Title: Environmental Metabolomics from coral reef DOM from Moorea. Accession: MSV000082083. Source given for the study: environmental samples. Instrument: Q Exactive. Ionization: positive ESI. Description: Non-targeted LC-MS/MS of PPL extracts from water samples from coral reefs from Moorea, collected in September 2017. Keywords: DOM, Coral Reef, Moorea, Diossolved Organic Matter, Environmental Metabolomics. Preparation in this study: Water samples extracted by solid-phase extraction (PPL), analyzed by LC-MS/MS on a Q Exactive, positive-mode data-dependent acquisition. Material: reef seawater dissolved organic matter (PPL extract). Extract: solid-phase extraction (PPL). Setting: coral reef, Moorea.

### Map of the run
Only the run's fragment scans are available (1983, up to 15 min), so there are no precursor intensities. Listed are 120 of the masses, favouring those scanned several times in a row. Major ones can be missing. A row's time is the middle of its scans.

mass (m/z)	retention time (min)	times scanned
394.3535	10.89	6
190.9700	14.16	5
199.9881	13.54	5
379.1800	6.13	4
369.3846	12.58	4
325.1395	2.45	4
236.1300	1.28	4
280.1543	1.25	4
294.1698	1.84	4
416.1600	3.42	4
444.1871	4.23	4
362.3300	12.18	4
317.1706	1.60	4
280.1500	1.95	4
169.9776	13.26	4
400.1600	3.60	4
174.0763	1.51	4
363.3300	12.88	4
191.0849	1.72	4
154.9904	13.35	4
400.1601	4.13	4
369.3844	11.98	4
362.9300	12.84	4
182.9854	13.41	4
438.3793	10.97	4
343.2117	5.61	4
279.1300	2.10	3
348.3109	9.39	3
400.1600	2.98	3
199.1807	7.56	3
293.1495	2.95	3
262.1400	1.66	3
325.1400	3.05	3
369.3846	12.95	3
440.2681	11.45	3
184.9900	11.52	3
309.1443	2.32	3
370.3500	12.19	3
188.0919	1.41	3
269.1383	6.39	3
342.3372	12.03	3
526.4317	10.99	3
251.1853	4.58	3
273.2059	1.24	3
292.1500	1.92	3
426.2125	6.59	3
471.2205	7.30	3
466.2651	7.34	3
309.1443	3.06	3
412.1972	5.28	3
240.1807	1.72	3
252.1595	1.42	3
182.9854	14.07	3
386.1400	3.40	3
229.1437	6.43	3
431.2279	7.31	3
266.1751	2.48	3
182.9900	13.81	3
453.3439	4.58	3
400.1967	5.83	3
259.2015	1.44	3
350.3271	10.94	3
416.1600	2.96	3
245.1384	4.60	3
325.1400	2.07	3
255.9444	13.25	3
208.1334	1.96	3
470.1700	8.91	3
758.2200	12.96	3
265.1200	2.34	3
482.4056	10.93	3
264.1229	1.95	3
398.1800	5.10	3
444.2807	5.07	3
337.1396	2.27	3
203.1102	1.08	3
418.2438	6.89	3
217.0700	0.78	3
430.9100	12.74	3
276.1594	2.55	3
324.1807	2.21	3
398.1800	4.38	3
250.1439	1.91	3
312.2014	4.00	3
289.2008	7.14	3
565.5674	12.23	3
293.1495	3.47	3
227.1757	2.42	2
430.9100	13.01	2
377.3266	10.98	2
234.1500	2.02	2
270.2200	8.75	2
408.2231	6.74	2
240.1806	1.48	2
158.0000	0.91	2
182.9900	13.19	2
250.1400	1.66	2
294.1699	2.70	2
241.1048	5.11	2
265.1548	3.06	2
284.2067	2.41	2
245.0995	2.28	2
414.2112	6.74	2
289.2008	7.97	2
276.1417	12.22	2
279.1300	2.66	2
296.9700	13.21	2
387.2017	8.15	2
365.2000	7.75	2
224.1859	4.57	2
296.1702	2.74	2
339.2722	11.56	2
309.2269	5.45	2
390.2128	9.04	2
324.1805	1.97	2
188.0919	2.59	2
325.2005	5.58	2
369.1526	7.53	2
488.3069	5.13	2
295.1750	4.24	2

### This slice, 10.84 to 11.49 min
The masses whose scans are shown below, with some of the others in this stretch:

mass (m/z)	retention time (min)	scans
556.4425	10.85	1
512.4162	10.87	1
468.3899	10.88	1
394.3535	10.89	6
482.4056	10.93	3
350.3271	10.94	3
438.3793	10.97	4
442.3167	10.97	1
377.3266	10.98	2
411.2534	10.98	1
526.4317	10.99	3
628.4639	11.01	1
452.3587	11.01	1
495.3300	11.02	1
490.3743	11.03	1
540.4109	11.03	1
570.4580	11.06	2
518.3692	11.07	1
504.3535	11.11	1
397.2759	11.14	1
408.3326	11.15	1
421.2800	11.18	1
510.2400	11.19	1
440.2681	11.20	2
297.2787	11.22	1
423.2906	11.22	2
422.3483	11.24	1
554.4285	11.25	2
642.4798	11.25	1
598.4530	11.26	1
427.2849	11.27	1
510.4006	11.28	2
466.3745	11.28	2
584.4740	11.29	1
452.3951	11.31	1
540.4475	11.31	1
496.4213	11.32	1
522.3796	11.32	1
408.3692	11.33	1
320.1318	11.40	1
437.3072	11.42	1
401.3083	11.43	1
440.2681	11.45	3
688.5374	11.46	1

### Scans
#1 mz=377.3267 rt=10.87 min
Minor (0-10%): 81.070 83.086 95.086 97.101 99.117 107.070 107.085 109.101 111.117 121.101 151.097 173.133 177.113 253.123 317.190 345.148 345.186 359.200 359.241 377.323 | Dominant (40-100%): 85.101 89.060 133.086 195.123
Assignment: [M+H]+ of C21H44O5; a weak lead is 2-[2-[2-(2-tridecoxyethoxy)ethoxy]ethoxy]ethanol, CCCCCCCCCCCCCOCCOCCOCCOCCO or something close to it. Estimated probability 0.61. Likely class: Organooxygen compounds.
Peak formulas, by exact mass: 81.070 C6H9+; 83.086 C6H11+; 85.101 C6H13+; 95.086 C7H11+; 97.101 C7H13+; 107.070 C4H11O3+; 109.101 C8H13+; 111.117 C8H15+; 151.097 C6H15O4+; 173.133 C13H17+; 195.123 C8H19O5+ loss of C13H26; 377.323 precursor

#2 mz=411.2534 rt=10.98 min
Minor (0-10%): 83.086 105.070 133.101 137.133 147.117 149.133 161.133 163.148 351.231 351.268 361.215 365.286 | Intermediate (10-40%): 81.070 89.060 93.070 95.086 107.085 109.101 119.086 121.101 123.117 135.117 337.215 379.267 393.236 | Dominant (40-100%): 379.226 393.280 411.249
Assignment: Best ion formula, uncertain: C26H35O4+. Estimated probability 0.81.
Peak formulas, by exact mass: 81.070 C6H9+; 83.086 C6H11+; 93.070 C7H9+; 95.086 C7H11+; 105.070 C8H9+; 107.085 C8H11+; 109.101 C8H13+; 119.086 C9H11+; 121.101 C9H13+; 123.117 C9H15+; 133.101 C10H13+; 135.117 C10H15+; 137.133 C10H17+; 147.117 C11H15+; 149.133 C11H17+; 161.133 C12H17+; 163.148 C12H19+; 351.231 C24H31O2+ loss of C2H4O2; 379.226 C25H31O3+ loss of CH4O; 411.249 precursor

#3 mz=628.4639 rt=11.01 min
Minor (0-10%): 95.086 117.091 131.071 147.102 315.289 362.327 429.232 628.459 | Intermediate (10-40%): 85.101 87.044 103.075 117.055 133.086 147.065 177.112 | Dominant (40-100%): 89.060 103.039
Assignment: C31H66NO11+; most likely C31H62O11 as [M+NH4]+. No structure assigned. Estimated probability 0.95. Likely class: Carboxylic acids and derivatives.
Peak formulas, by exact mass: 85.101 C6H13+; 87.044 C4H7O2+; 89.060 C4H9O2+; 103.039 C4H7O3+; 103.075 C5H11O2+; 117.055 C5H9O3+; 131.071 C6H11O3+; 133.086 C6H13O3+; 147.065 C6H11O4+; 177.112 C8H17O4+; 429.232 C18H37O11+ loss of C13H29N; 628.459 precursor

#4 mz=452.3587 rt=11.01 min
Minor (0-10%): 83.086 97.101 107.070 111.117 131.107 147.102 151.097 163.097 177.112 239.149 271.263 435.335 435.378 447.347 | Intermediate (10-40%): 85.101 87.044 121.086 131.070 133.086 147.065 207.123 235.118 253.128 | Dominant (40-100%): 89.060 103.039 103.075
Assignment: C23H50NO7+; most likely C23H46O7 as [M+NH4]+. No structure assigned. Estimated probability 0.93. Likely class: Carboxylic acids and derivatives.
Peak formulas, by exact mass: 85.101 C6H13+; 87.044 C4H7O2+; 89.060 C4H9O2+; 103.039 C4H7O3+; 103.075 C5H11O2+; 111.117 C8H15+; 121.086 C5H13O3+; 131.070 C6H11O3+; 131.107 C7H15O2+; 133.086 C6H13O3+; 147.065 C6H11O4+; 147.102 C7H15O3+; 151.097 C6H15O4+; 177.112 C8H17O4+; 207.123 C9H19O5+; 235.118 C10H19O6+; 239.149 C10H23O6+; 253.128 C10H21O7+ loss of C13H29N

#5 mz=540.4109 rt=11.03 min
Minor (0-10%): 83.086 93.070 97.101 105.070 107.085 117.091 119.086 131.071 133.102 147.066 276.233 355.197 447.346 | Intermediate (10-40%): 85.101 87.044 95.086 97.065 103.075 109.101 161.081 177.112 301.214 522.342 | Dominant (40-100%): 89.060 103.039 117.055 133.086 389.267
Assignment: C27H58NO9+; most likely C27H54O9 as [M+NH4]+. No structure assigned. Estimated probability 0.93. Likely class: Carboxylic acids and derivatives.
Peak formulas, by exact mass: 83.086 C6H11+; 85.101 C6H13+; 87.044 C4H7O2+; 89.060 C4H9O2+; 93.070 C7H9+; 95.086 C7H11+; 97.065 C6H9O+; 97.101 C7H13+; 103.039 C4H7O3+; 103.075 C5H11O2+; 105.070 C8H9+; 107.085 C8H11+; 109.101 C8H13+; 117.055 C5H9O3+; 117.091 C6H13O2+; 119.086 C9H11+; 131.071 C6H11O3+; 133.086 C6H13O3+; 133.102 C10H13+; 147.066 C6H11O4+; 161.081 C7H13O4+; 177.112 C8H17O4+; 276.233 C18H30NO+; 355.197 C15H31O9+ loss of C12H27N
Chance of each structure for C27H54O9 [M+NH4]+: CCCCCCCCCCCCOCCOCCOCCOCCOCCOCCOCC(=O)OC 0.53; other 0.47

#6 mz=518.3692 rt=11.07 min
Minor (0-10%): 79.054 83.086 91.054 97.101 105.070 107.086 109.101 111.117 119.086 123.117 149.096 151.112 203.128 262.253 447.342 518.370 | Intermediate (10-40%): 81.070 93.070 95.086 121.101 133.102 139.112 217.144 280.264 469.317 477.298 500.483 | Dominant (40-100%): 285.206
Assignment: C27H52NO8+; most likely C27H48O8 as [M+NH4]+. No structure assigned. Estimated probability 0.97.
Peak formulas, by exact mass: 79.054 C6H7+; 81.070 C6H9+; 83.086 C6H11+; 91.054 C7H7+; 93.070 C7H9+; 95.086 C7H11+; 97.101 C7H13+; 105.070 C8H9+; 107.086 C8H11+; 109.101 C8H13+; 111.117 C8H15+; 119.086 C9H11+; 121.101 C9H13+; 123.117 C9H15+; 133.102 C10H13+; 139.112 C9H15O+; 149.096 C10H13O+; 151.112 C10H15O+; 217.144 C11H21O4+; 280.264 C18H34NO+; 285.206 C16H29O4+; 469.317 C26H45O7+; 518.370 precursor

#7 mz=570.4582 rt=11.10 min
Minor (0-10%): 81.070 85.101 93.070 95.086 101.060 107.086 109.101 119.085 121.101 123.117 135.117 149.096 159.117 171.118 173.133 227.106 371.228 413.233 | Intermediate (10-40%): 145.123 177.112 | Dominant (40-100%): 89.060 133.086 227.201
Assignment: C29H64NO9+; most likely C29H60O9 as [M+NH4]+. No structure assigned. Estimated probability 0.92. Likely class: Organooxygen compounds. This scan alone may not settle the call.
Peak formulas, by exact mass: 85.101 C6H13+; 89.060 C4H9O2+; 93.070 C7H9+; 95.086 C7H11+; 121.101 C9H13+; 133.086 C6H13O3+; 145.123 C8H17O2+; 177.112 C8H17O4+; 227.201 C14H27O2+; 371.228 C16H35O9+ loss of C13H29N
Chance of each structure for C29H60O9 [M+NH4]+: CCCCCCCCCCCCCOCCOCCOCCOCCOCCOCCOCCOCCO 0.33; CC(C)CCCCCCCCCCOCCOCCOCCOCCOCCOCCOCCOCCO 0.04; other 0.63

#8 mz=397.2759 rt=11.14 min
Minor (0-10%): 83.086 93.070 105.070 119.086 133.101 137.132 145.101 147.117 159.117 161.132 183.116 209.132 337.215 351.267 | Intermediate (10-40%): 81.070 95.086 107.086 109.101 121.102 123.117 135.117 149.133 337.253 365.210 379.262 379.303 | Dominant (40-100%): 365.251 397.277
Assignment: Small ions: 159.117 C12H15+, 149.133 C11H17+, 147.117 C11H15+, 145.101 C11H13+, 137.132 C10H17+, 135.117 C10H15+, 133.101 C10H13+, 123.117 C9H15+, 121.102 C9H13+, 119.086 C9H11+, 109.101 C8H13+, 107.086 C8H11+, 105.070 C8H9+, 95.086 C7H11+, 93.070 C7H9+, 83.086 C6H11+, 81.070 C6H9+.

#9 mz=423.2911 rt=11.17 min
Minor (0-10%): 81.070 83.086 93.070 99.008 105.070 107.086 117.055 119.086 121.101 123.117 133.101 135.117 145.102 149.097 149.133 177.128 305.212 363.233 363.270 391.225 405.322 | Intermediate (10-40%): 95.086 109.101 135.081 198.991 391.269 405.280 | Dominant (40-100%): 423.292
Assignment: Best ion formula, uncertain: C28H39O3+. Estimated probability 0.56.
Peak formulas, by exact mass: 81.070 C6H9+; 83.086 C6H11+; 93.070 C7H9+; 95.086 C7H11+; 99.008 C4H3O3+; 105.070 C8H9+; 107.086 C8H11+; 109.101 C8H13+; 117.055 C5H9O3+; 119.086 C9H11+; 121.101 C9H13+; 123.117 C9H15+; 133.101 C10H13+; 135.081 C9H11O+; 135.117 C10H15+; 145.102 C11H13+; 149.097 C10H13O+; 149.133 C11H17+; 177.128 C12H17O+; 305.212 C19H29O3+ loss of C9H10; 363.233 C25H31O2+ loss of C3H8O; 405.280 C28H37O2+ loss of H2O; 423.292 precursor

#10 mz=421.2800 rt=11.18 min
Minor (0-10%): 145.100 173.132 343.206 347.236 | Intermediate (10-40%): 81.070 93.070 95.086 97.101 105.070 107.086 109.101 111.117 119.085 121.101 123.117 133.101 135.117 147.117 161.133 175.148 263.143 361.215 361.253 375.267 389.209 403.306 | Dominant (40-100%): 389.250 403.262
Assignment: Small ions: 161.133 C12H17+, 147.117 C11H15+, 135.117 C10H15+, 133.101 C10H13+, 123.117 C9H15+, 121.101 C9H13+, 119.085 C9H11+, 111.117 C8H15+, 109.101 C8H13+, 107.086 C8H11+, 105.070 C8H9+, 97.101 C7H13+, 95.086 C7H11+, 93.070 C7H9+, 81.070 C6H9+.

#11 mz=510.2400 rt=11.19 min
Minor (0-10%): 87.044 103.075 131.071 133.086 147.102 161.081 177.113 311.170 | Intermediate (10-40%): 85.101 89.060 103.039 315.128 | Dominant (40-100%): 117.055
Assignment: Small ions: 161.081 C7H13O4+, 133.086 C6H13O3+, 117.055 C5H9O3+, 103.075 C5H11O2+, 103.039 C4H7O3+, 89.060 C4H9O2+, 85.101 C6H13+. Commonly read as 89.060 (polyethylene glycol unit), though other structures fit.

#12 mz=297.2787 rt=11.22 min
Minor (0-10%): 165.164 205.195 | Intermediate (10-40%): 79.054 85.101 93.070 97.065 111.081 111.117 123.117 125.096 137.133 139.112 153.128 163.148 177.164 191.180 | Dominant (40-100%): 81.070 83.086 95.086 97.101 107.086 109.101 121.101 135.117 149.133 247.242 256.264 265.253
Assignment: C19H37O2+; most likely C19H36O2 as [M+H]+. No structure assigned. Estimated probability 0.84. Likely class: Fatty Acyls.
Peak formulas, by exact mass: 79.054 C6H7+; 81.070 C6H9+; 83.086 C6H11+; 85.101 C6H13+; 93.070 C7H9+; 95.086 C7H11+; 97.065 C6H9O+; 97.101 C7H13+; 107.086 C8H11+; 109.101 C8H13+ loss of C11H24O2; 111.081 C7H11O+ loss of C12H26O; 111.117 C8H15+ loss of C11H22O2; 121.101 C9H13+; 123.117 C9H15+ loss of C10H22O2; 125.096 C8H13O+ loss of C11H24O; 135.117 C10H15+; 137.133 C10H17+ loss of C9H20O2; 139.112 C9H15O+ loss of C10H22O; 149.133 C11H17+; 153.128 C10H17O+ loss of C9H20O; 163.148 C12H19+; 165.164 C12H21+ loss of C7H16O2; 247.242 C18H31+; 265.253 C18H33O+ loss of CH4O

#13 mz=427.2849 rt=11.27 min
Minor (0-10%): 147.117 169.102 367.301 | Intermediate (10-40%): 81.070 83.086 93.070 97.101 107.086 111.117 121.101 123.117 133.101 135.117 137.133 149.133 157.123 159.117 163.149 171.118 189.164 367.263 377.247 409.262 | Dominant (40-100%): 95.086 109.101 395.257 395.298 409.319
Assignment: The ion is C27H39O4+. Estimated probability 0.97.
Peak formulas, by exact mass: 81.070 C6H9+; 83.086 C6H11+; 93.070 C7H9+; 95.086 C7H11+; 97.101 C7H13+; 107.086 C8H11+; 109.101 C8H13+; 111.117 C8H15+; 121.101 C9H13+; 123.117 C9H15+; 133.101 C10H13+; 135.117 C10H15+; 137.133 C10H17+; 147.117 C11H15+; 149.133 C11H17+; 157.123 C9H17O2+; 159.117 C12H15+; 163.149 C12H19+; 169.102 C13H13+; 189.164 C14H21+; 367.263 C25H35O2+ loss of C2H4O2

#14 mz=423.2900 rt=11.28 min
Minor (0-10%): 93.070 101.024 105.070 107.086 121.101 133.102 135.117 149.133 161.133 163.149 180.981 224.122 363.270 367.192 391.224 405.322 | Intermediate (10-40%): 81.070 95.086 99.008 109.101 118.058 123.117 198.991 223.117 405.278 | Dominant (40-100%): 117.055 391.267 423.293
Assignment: Small ions: 149.133 C11H17+, 135.117 C10H15+, 123.117 C9H15+, 121.101 C9H13+, 117.055 C5H9O3+, 109.101 C8H13+, 107.086 C8H11+, 105.070 C8H9+, 101.024 C4H5O3+, 99.008 C4H3O3+, 95.086 C7H11+, 93.070 C7H9+, 81.070 C6H9+.

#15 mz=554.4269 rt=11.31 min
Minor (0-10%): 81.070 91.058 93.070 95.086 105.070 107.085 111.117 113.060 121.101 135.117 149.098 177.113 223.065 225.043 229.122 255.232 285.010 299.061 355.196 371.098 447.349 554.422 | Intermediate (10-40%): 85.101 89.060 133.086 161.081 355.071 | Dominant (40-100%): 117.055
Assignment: [M+NH4]+ of C28H56O9; a weak lead is CCCCCCCCCCCCCOCCOCCOCCOCCOCCOCCOCC(=O)OC or something close to it. Estimated probability 0.70. Likely class: Carboxylic acids and derivatives.
Peak formulas, by exact mass: 81.070 C6H9+; 85.101 C6H13+; 89.060 C4H9O2+; 93.070 C7H9+; 95.086 C7H11+; 107.085 C8H11+; 111.117 C8H15+; 117.055 C5H9O3+; 133.086 C6H13O3+; 161.081 C7H13O4+; 177.113 C8H17O4+; 229.122 C15H17O2+; 554.422 precursor

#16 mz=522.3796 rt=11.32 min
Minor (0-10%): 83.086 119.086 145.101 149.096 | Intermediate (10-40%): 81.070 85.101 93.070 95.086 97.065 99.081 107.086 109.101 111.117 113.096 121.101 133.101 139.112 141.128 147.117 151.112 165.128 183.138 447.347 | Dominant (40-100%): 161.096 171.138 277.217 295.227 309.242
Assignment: The ion is C30H52NO6+. Estimated probability 0.91.
Peak formulas, by exact mass: 81.070 C6H9+; 83.086 C6H11+; 85.101 C6H13+; 93.070 C7H9+; 95.086 C7H11+; 97.065 C6H9O+; 99.081 C6H11O+; 107.086 C8H11+; 109.101 C8H13+; 111.117 C8H15+; 113.096 C7H13O+; 119.086 C9H11+; 121.101 C9H13+; 133.101 C10H13+; 139.112 C9H15O+; 141.128 C9H17O+; 145.101 C11H13+; 147.117 C11H15+; 149.096 C10H13O+; 151.112 C10H15O+; 161.096 C11H13O+; 165.128 C11H17O+; 171.138 C10H19O2+; 183.138 C11H19O2+; 277.217 C18H29O2+; 295.227 C18H31O3+; 309.242 C19H33O3+; 447.347 C28H47O4+ loss of C2H5NO2

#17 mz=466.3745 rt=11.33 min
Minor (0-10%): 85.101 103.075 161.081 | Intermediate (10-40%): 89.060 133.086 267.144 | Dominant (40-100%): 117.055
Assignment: [M+NH4]+ of C24H48O7; a weak lead is CCCCCCCCCCCCCOCCOCCOCCOCCOCC(=O)OC or something close to it. Estimated probability 0.62. Likely class: Carboxylic acids and derivatives.
Peak formulas, by exact mass: 85.101 C6H13+; 117.055 C5H9O3+; 161.081 C7H13O4+; 267.144 C11H23O7+ loss of C13H29N

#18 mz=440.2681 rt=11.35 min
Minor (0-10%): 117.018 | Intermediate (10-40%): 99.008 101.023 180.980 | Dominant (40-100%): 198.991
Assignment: [M+NH4]+ of C20H38O7S; best candidate, uncertain: Docusate, CCCCC(CC)COC(=O)CC(C(=O)OCC(CC)CCCC)S(=O)(=O)O. Estimated probability 0.65. Likely class: Fatty Acyls.
Peak formulas, by exact mass: 99.008 C4H3O3+; 101.023 C4H5O3+; 117.018 C4H5O4+; 180.980 C4H5O6S+; 198.991 C4H7O7S+
Chance of each structure for C20H38O7S [M+NH4]+: Docusate, CCCCC(CC)COC(=O)CC(C(=O)OCC(CC)CCCC)S(=O)(=O)O 0.65; 1,4-di(octan-3-yloxy)-1,4-dioxobutane-2-sulfonic acid, CCCCCC(CC)OC(=O)CC(C(=O)OC(CC)CCCCC)S(=O)(=O)O 0.04; 1,4-dioctoxy-1,4-dioxobutane-2-sulfonic acid, CCCCCCCCOC(=O)CC(C(=O)OCCCCCCCC)S(=O)(=O)O 0.03; other 0.28

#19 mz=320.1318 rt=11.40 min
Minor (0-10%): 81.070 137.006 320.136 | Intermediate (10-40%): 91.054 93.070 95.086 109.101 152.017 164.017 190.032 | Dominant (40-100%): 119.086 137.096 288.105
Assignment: Ion C17H22NO3S+; neutral C17H21NO3S, RDBE 8; structure open.
Peak formulas, by exact mass: 81.070 C6H9+; 91.054 C7H7+; 93.070 C7H9+; 95.086 C7H11+; 109.101 C8H13+; 119.086 C9H11+; 137.096 C9H13O+ loss of C8H9NO2S; 152.017 C7H6NOS+ loss of C10H16O2; 164.017 C8H6NOS+ loss of C9H16O2; 190.032 C10H8NOS+ loss of C7H14O2; 288.105 C16H18NO2S+ loss of CH4O

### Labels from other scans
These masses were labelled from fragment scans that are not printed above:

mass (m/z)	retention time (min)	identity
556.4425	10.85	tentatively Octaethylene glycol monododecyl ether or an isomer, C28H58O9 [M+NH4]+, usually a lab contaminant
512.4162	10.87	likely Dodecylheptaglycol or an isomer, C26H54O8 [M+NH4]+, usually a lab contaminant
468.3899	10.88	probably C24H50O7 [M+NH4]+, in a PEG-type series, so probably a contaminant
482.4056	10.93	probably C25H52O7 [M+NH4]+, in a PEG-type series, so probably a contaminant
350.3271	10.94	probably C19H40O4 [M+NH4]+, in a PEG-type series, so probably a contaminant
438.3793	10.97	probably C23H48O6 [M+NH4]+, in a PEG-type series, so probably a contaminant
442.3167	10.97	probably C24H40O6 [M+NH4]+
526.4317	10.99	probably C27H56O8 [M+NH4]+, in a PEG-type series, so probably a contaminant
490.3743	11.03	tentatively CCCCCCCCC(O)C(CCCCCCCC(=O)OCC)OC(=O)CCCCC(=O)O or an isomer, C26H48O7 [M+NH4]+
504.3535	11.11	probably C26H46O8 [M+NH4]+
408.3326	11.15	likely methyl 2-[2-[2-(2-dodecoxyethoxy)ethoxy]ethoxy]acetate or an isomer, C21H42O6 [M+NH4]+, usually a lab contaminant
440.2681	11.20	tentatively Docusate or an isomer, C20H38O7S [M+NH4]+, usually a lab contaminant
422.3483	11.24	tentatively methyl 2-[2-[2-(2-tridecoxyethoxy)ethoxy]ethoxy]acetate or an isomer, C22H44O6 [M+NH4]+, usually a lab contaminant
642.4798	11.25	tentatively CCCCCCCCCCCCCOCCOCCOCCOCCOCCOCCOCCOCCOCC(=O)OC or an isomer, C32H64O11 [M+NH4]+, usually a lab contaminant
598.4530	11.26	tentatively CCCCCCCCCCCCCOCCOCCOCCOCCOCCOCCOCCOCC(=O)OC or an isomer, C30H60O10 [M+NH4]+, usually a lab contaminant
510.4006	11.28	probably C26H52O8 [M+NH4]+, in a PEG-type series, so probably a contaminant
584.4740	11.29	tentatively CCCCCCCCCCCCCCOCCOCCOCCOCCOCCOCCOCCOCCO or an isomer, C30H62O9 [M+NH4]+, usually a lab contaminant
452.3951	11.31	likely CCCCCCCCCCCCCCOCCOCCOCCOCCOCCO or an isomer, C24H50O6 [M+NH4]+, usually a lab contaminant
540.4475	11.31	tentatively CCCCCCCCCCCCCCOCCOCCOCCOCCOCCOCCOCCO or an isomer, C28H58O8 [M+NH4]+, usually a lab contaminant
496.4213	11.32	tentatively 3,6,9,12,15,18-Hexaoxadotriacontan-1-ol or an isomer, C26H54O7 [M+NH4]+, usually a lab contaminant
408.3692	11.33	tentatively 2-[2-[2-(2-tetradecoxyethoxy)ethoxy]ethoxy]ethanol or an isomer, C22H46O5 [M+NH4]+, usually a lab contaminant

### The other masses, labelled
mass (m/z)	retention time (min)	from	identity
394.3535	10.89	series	likely an ethoxylated polymer, in a series with steps of C2H4O
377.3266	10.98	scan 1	tentatively 2-[2-[2-(2-tridecoxyethoxy)ethoxy]ethoxy]ethanol or an isomer, C21H44O5 [M+H]+, usually a lab contaminant
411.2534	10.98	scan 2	tentatively C26H35O4+
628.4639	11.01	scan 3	probably C31H62O11 [M+NH4]+
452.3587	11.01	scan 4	probably C23H46O7 [M+NH4]+
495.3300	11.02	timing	probably [M+Na]+ of the molecule that gives 490.3743 (C26H48O7)
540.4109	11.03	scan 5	probably C27H54O9 [M+NH4]+
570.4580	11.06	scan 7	probably C29H60O9 [M+NH4]+, in a PEG-type series, so probably a contaminant
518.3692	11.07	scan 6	probably C27H48O8 [M+NH4]+
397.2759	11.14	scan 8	unlabelled
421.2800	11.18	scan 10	unlabelled
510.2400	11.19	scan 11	unlabelled
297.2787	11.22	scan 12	probably C19H36O2 [M+H]+
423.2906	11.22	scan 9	tentatively C28H39O3+
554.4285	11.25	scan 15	tentatively CCCCCCCCCCCCCOCCOCCOCCOCCOCCOCCOCC(=O)OC or an isomer, C28H56O9 [M+NH4]+, usually a lab contaminant
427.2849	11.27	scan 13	C27H39O4+
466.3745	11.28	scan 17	tentatively CCCCCCCCCCCCCOCCOCCOCCOCCOCC(=O)OC or an isomer, C24H48O7 [M+NH4]+, usually a lab contaminant
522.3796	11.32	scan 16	C30H52NO6+
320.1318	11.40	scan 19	C17H22NO3S+
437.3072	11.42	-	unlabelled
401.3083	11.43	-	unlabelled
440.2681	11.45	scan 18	tentatively Docusate, C20H38O7S [M+NH4]+, usually a lab contaminant
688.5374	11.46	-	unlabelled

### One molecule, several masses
- At 11.03 min, 2 masses probably come from one molecule, tentatively CCCCCCCCC(O)C(CCCCCCCC(=O)OCC)OC(=O)CCCCC(=O)O or an isomer (C26H48O7): 490.3743 [M+NH4]+ and 495.3300 [M+Na]+.